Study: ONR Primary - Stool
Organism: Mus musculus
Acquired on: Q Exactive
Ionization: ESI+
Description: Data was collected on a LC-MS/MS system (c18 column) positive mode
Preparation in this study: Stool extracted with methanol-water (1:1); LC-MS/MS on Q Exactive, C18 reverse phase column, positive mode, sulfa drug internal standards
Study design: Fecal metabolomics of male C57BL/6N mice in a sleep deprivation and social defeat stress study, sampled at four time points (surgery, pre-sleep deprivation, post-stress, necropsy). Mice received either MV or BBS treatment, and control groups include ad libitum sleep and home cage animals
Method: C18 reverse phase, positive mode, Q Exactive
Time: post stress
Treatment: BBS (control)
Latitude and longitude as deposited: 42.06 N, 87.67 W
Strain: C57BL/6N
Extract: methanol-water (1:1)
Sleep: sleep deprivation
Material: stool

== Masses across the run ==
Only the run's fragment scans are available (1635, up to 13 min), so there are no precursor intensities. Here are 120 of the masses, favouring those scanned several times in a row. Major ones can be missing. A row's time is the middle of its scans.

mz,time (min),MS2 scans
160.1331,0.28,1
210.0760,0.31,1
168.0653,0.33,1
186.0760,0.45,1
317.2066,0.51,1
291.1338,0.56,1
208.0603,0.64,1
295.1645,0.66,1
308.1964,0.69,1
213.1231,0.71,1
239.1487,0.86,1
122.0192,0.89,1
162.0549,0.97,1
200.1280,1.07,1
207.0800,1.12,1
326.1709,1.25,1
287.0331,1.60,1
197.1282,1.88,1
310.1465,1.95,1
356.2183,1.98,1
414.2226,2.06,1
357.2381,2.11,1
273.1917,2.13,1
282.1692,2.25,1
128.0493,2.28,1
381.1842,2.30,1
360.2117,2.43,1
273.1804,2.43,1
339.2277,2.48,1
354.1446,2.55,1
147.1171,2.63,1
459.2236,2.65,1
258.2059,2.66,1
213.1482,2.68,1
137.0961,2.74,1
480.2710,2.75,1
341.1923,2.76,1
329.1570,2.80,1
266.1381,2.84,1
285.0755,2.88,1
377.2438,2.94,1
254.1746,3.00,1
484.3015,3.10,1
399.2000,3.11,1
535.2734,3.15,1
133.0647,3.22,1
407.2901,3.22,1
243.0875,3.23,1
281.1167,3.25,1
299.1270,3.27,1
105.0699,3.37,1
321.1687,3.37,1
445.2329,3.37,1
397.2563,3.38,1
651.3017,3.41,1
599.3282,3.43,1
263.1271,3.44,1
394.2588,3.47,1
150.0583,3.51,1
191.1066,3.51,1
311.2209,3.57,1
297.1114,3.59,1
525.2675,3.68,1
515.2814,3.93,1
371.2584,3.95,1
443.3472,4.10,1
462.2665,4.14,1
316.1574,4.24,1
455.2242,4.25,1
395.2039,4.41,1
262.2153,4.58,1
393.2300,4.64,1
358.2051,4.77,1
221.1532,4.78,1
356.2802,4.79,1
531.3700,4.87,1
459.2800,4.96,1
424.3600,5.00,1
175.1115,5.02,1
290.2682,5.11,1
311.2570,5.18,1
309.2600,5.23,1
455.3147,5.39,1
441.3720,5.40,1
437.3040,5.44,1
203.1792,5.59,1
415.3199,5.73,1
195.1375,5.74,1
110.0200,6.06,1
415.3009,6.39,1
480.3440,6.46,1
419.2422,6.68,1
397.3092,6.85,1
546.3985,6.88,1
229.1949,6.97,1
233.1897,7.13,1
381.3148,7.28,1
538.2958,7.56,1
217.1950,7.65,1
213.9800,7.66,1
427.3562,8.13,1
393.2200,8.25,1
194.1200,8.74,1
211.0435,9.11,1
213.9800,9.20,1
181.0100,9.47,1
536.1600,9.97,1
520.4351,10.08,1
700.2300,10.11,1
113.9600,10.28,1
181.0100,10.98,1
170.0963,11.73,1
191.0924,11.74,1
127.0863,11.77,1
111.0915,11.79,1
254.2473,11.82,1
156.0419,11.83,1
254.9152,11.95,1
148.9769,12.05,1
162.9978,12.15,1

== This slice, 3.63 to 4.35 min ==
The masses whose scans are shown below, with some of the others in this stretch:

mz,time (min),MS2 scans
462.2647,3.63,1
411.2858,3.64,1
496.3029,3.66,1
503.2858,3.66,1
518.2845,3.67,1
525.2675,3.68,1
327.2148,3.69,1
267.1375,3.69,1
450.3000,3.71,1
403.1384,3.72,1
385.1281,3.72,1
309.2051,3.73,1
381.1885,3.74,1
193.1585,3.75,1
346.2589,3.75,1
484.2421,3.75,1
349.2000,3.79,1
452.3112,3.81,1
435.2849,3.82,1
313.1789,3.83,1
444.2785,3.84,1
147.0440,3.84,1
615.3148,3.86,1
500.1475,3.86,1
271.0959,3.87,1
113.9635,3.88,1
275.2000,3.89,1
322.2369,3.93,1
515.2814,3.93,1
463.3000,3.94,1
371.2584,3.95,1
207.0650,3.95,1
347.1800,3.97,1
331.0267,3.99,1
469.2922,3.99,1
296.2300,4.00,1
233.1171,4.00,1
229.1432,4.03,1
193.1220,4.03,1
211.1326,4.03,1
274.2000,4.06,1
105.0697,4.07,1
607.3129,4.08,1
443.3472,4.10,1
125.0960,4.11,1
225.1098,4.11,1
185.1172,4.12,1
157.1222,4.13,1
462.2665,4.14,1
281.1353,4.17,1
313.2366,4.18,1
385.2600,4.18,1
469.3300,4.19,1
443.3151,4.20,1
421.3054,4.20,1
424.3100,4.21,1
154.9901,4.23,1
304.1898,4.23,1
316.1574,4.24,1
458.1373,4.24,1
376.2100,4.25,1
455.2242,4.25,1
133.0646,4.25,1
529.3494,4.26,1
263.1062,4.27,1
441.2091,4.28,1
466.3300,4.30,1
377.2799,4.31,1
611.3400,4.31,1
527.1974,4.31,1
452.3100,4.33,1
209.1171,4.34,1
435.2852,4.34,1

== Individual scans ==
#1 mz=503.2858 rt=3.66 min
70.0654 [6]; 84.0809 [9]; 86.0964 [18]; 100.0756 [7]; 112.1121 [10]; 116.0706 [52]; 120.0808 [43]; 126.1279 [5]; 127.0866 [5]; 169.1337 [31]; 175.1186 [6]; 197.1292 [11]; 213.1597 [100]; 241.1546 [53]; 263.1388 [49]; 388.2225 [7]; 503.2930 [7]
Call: The ion is C26H39N4O6+.

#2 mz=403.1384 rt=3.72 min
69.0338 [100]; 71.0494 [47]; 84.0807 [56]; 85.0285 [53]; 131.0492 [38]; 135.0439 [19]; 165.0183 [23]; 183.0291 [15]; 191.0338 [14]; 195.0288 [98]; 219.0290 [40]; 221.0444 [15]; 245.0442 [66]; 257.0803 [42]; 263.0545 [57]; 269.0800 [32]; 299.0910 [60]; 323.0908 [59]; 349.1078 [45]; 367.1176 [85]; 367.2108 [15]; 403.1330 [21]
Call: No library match. Formula: undetermined. Precursor loses 2 H2O to 367.1176, 3 H2O to 349.1078, C6H10O4 to 257.0803. Low-mass fragments fit 85.0285 C4H5O2+, 84.0807 C5H10N+, 71.0494 C4H7O+, 69.0338 C4H5O+.

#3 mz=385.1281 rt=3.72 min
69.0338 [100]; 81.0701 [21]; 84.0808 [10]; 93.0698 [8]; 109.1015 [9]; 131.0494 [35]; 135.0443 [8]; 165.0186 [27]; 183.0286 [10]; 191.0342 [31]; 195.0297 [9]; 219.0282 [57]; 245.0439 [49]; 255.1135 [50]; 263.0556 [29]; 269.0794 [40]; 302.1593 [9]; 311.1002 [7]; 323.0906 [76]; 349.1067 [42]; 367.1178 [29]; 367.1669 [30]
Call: Tentatively 7-deoxy-13-dihydrodaunomycinon, COc1cccc2c1C(=O)c1c(O)c3c(c(O)c1C2=O)CC(O)(C(C)O)CC3 (C21H20O7, [M+H]+).
Candidates for C21H20O7 [M+H]+, with the chance of each: 0.50 7-deoxy-13-dihydrodaunomycinon, COc1cccc2c1C(=O)c1c(O)c3c(c(O)c1C2=O)CC(O)(C(C)O)CC3 | 0.50 none of these

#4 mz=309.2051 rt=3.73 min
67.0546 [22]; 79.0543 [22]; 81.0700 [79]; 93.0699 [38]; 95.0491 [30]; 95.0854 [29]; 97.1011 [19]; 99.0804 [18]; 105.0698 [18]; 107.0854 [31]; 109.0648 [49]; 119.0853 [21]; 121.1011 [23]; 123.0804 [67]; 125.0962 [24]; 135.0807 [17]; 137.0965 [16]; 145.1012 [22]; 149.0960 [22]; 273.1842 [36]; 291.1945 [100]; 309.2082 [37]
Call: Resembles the [M+H-H2O]+ spectrum of FA 18:3;O2 (m/z 293.2111); the precursor differs by +O. Ion formula C18H29O4+. Reads as an extra oxygen (hydroxylated or oxidized form). The link is tentative.

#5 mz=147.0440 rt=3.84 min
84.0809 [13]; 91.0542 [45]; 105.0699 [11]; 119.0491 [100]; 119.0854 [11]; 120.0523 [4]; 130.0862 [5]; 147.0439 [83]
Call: C9H8O3, seen as [M+H-H2O]+. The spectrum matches p-coumaric acid, Oc1ccc(C=CC(=O)O)cc1 (MSI level 2). Compound class: Phenylpropanoids and polyketides / Cinnamic acids and derivatives.

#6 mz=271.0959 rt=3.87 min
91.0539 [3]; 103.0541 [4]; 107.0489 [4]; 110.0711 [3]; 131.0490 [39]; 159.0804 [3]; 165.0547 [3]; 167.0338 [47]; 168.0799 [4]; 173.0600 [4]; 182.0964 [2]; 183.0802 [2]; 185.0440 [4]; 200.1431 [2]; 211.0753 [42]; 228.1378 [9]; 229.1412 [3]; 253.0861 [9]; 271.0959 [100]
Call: C16H14O4, [M+H]+: 5-hydroxy-7-methoxy-2-phenyl-2,3-dihydrochromen-4-one or an isomer (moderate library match). c12cc(OC)cc(O)c1C(=O)CC(c1ccccc1)O2. Belongs to Phenylpropanoids and polyketides > Flavonoids.

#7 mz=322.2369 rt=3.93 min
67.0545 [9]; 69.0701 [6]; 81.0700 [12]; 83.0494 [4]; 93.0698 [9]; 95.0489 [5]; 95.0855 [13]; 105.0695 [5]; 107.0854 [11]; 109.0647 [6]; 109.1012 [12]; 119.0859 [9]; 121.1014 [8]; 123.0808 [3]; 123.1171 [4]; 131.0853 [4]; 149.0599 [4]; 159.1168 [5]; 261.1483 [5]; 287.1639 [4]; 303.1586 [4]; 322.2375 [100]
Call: Best ion formula, uncertain: C19H32NO3+.

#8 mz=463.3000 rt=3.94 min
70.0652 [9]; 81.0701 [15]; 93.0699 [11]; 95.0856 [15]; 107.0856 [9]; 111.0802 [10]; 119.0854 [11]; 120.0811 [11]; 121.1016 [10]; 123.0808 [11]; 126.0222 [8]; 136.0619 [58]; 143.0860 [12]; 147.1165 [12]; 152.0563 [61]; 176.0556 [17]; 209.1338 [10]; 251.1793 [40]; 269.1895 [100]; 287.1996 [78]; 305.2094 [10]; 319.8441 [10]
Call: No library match. Formula: undetermined. Low-mass fragments fit 147.1165 C11H15+, 143.0860 C11H11+, 136.0619 C5H6N5+, 95.0856 C7H11+, 81.0701 C6H9+.

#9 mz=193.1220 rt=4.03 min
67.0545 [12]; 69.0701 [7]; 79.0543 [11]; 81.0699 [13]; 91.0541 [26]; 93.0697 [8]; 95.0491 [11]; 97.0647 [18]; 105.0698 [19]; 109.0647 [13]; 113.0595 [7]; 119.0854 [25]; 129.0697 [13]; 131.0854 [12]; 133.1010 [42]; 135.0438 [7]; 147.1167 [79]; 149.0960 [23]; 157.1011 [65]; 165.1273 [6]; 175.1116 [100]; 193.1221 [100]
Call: The ion is C12H17O2+.

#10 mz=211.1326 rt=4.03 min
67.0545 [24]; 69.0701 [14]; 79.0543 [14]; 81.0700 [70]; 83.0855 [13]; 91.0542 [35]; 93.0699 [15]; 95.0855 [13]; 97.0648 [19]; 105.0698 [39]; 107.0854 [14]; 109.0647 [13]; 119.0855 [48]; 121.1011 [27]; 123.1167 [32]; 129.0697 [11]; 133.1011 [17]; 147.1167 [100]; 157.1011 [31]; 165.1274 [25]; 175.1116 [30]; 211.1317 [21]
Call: Tentatively the lipid FA 12:2;O2 (C12H20O4, [M+H-H2O]+).

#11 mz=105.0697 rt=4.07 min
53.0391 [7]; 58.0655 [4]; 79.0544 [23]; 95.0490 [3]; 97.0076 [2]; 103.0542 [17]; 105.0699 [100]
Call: The ion is C8H9+.

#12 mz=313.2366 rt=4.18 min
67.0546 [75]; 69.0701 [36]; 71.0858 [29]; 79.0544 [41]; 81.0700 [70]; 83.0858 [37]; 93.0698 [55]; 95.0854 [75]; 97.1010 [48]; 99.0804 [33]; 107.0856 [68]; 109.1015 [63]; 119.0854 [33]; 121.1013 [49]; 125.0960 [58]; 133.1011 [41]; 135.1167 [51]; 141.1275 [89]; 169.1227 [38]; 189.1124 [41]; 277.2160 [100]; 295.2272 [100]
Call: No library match. Formula: undetermined. Precursor loses H2O to 295.2272, 2 H2O to 277.2160. Low-mass fragments fit 141.1275 C9H17O+, 107.0856 C8H11+, 95.0854 C7H11+, 81.0700 C6H9+, 67.0546 C5H7+.

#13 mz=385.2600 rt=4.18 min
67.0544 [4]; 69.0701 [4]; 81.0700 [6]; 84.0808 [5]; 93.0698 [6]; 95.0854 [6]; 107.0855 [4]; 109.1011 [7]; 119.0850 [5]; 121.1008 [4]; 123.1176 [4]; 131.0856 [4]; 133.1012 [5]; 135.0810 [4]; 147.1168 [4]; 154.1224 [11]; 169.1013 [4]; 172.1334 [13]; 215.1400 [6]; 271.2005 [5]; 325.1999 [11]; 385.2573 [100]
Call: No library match. Formula: undetermined. Low-mass fragments fit 172.1334 C9H18NO2+, 154.1224 C9H16NO+, 109.1011 C8H13+, 95.0854 C7H11+, 81.0700 C6H9+.

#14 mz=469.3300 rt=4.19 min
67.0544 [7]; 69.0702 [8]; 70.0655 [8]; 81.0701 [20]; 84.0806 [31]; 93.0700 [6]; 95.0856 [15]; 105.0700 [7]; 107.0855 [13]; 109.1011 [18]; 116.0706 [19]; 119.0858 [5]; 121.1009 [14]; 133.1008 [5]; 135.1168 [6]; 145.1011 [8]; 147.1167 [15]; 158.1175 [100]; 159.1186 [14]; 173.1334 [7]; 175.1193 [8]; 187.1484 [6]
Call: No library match. Formula: undetermined. Low-mass fragments fit 158.1175 C8H16NO2+, 116.0706 C5H10NO2+, 109.1011 C8H13+, 84.0806 C5H10N+, 81.0701 C6H9+.

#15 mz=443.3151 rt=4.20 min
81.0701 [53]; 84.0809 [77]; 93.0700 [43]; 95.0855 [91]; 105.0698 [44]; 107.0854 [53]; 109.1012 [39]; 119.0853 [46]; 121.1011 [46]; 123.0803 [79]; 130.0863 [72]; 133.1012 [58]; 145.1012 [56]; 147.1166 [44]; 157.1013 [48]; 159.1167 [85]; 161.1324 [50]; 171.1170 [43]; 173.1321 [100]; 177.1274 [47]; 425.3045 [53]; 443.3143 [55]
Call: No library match. Formula: undetermined. Precursor loses H2O to 425.3045. Low-mass fragments fit 173.1321 C13H17+, 159.1167 C12H15+, 123.0803 C8H11O+, 95.0855 C7H11+, 84.0809 C5H10N+.

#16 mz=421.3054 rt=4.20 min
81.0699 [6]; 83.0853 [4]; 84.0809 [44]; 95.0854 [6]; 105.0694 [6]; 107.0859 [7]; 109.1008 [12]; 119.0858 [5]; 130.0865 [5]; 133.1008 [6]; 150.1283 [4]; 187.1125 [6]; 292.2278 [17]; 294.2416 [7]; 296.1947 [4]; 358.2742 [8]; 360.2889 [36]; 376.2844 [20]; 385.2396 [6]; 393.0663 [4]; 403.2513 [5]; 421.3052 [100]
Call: Best ion formula, uncertain: C24H41N2O4+.

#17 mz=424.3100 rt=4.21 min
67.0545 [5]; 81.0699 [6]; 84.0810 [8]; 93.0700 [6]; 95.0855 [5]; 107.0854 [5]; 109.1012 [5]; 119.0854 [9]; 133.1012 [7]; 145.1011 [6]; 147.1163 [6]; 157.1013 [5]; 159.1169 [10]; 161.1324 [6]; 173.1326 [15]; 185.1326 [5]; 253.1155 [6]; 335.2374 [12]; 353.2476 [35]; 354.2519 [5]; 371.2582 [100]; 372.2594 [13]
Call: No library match. Formula: undetermined. Low-mass fragments fit 173.1326 C13H17+, 159.1169 C12H15+, 133.1012 C10H13+, 119.0854 C9H11+, 84.0810 C5H10N+.

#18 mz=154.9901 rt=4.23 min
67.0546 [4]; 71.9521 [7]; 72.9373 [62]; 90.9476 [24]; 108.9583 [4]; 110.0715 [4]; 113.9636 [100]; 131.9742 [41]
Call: Likely inorganic or metal-containing ion.

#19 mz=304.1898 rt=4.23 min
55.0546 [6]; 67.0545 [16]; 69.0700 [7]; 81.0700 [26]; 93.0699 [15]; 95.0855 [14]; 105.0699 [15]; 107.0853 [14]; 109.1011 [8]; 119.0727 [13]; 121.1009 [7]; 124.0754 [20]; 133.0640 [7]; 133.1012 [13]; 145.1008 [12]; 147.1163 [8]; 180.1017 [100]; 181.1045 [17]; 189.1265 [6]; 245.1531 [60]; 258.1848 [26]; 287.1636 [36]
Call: Best ion formula, uncertain: C18H26NO3+. Possibly formed in the source.

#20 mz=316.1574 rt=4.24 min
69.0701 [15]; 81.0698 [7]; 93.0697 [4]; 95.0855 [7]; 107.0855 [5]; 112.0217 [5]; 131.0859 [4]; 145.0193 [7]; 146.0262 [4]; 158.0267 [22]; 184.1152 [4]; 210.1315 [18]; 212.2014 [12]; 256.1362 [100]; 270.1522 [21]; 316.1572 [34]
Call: Best ion formula, uncertain: C15H26NO4S+. A better scan would help confirm this.

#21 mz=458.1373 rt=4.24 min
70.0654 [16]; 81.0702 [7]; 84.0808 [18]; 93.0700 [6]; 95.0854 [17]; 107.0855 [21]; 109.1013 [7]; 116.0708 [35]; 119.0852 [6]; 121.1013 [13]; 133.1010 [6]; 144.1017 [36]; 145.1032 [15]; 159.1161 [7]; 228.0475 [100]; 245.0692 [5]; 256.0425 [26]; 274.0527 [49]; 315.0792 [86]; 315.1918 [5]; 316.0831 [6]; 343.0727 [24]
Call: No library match. Tentative formulas, best first: C22H24N3O6S+ 0.48. Low-mass fragments fit 144.1017 C7H14NO2+, 116.0708 C5H10NO2+, 107.0855 C8H11+, 95.0854 C7H11+, 84.0808 C5H10N+.

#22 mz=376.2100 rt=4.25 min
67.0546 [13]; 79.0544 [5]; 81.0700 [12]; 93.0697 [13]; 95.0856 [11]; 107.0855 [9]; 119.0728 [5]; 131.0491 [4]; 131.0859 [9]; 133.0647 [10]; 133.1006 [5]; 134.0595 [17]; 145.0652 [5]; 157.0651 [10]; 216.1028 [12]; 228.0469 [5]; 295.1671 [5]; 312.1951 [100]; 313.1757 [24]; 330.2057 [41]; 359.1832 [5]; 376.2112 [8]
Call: Best ion formula, uncertain: C21H30NO5+.

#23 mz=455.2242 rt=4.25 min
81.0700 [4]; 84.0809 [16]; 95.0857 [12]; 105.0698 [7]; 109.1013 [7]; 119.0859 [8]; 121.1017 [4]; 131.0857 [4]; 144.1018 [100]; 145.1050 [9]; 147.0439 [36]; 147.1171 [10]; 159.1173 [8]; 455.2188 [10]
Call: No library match. Formula: undetermined. Low-mass fragments fit 147.1171 C11H15+, 144.1018 C7H14NO2+, 119.0859 C9H11+, 95.0857 C7H11+, 84.0809 C5H10N+.

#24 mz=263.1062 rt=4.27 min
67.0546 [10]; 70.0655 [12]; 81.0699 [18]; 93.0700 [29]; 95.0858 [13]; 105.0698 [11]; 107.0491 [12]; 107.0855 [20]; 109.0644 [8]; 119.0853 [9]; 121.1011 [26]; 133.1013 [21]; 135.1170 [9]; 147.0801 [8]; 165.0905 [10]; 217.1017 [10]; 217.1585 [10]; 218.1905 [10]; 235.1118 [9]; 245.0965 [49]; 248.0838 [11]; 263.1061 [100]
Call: Level 4: C18H15O2+.

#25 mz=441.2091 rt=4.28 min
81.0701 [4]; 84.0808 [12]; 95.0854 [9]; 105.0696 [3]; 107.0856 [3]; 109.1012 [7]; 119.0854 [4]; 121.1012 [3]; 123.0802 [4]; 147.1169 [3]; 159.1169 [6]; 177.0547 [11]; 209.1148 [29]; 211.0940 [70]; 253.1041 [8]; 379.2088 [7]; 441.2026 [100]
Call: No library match. Formula: undetermined. Low-mass fragments fit 159.1169 C12H15+, 119.0854 C9H11+, 109.1012 C8H13+, 95.0854 C7H11+, 84.0808 C5H10N+.

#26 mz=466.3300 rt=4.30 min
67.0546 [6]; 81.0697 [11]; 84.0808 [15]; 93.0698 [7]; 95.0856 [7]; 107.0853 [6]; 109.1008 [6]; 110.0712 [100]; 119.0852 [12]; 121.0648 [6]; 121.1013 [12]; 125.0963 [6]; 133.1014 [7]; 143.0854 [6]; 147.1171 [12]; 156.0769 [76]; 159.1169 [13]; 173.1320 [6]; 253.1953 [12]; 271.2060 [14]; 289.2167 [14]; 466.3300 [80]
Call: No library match. Tentative formulas, best first: C22H48N3O5S+ 0.19. Low-mass fragments fit 159.1169 C12H15+, 156.0769 C6H10N3O2+, 147.1171 C11H15+, 110.0712 C5H8N3+, 84.0808 C5H10N+.

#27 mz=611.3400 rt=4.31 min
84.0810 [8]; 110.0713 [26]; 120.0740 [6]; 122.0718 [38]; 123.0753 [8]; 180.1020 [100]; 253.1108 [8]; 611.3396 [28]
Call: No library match. Formula: undetermined. Low-mass fragments fit 110.0713 C5H8N3+, 84.0810 C5H10N+.

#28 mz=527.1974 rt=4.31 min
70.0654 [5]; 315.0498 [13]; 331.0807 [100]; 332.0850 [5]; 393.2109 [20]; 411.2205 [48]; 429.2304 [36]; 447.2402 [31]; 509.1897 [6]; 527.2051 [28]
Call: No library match. Formula: undetermined. Precursor loses SO3 to 447.2402. Low-mass fragments fit 70.0654 C4H8N+.

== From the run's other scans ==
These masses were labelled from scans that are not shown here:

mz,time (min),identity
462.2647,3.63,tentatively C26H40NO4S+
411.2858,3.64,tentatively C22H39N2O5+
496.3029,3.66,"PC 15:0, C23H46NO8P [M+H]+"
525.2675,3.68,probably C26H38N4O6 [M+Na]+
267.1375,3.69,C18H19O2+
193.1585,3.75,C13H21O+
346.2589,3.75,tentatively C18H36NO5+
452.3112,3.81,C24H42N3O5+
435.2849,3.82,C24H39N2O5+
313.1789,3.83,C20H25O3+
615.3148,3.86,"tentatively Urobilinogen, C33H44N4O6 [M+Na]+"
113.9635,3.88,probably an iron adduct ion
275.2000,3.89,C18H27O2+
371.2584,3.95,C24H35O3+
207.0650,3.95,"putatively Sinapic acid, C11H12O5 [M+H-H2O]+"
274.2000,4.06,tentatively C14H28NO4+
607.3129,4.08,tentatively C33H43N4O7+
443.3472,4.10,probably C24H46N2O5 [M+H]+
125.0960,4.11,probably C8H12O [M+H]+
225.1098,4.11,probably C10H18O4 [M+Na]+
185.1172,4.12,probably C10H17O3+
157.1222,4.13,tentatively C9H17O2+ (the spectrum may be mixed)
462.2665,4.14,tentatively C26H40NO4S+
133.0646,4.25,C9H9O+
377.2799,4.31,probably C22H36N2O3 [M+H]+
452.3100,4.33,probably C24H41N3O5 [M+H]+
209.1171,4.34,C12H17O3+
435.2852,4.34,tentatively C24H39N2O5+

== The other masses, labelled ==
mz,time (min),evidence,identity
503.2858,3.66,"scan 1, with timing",probably [M+H]+ of the molecule that gives 525.2675 (C26H38N4O6)
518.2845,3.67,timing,probably [M+Na]+ of the molecule that gives 496.3029 (PC 15:0)
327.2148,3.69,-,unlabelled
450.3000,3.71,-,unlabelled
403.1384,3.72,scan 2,unlabelled
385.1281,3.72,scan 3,"tentatively 7-deoxy-13-dihydrodaunomycinon, C21H20O7 [M+H]+"
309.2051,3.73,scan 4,C18H29O4+
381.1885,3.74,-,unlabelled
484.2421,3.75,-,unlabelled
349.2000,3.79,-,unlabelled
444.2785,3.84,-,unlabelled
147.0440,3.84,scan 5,"putatively p-coumaric acid, C9H8O3 [M+H-H2O]+"
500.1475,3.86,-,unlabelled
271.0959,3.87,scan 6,"tentatively 5-hydroxy-7-methoxy-2-phenyl-2,3-dihydrochromen-4-one or an isomer, C16H14O4 [M+H]+"
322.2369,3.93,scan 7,tentatively C19H32NO3+
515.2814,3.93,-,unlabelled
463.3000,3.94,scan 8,unlabelled
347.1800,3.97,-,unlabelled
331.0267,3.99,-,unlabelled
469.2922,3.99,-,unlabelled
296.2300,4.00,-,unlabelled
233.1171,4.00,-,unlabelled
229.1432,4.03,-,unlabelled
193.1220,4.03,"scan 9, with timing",probably [M+H-2H2O]+ of the molecule that gives 211.1326 (tentatively FA 12:2;O2)
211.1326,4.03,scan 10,"tentatively FA 12:2;O2, C12H20O4 [M+H-H2O]+"
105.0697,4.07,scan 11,C8H9+
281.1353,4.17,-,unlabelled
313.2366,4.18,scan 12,unlabelled
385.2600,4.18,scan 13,unlabelled
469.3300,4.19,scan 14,unlabelled
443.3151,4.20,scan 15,unlabelled
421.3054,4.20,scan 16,tentatively C24H41N2O4+
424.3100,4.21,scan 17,unlabelled
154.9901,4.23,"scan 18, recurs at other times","probably an inorganic or metal-containing ion (perhaps background, or a peak's tail)"
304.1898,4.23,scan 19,tentatively C18H26NO3+
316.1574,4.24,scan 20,tentatively C15H26NO4S+
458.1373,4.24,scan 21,unlabelled
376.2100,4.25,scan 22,tentatively C21H30NO5+
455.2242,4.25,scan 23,unlabelled
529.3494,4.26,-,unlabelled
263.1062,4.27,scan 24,C18H15O2+
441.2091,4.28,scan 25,unlabelled
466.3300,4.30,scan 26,unlabelled
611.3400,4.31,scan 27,unlabelled
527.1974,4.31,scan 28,unlabelled

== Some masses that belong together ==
- At 3.66 min, 2 masses probably come from one molecule, PC 15:0 (C23H46NO8P): 496.3029 [M+H]+ and 518.2845 [M+Na]+.
- At 3.68 min, 2 masses probably come from one molecule, C26H38N4O6: 525.2675 [M+Na]+ and 503.2858 [M+H]+.
- At 4.03 min, 2 masses probably come from one molecule, tentatively FA 12:2;O2 (C12H20O4): 211.1326 [M+H-H2O]+ and 193.1220 [M+H-2H2O]+.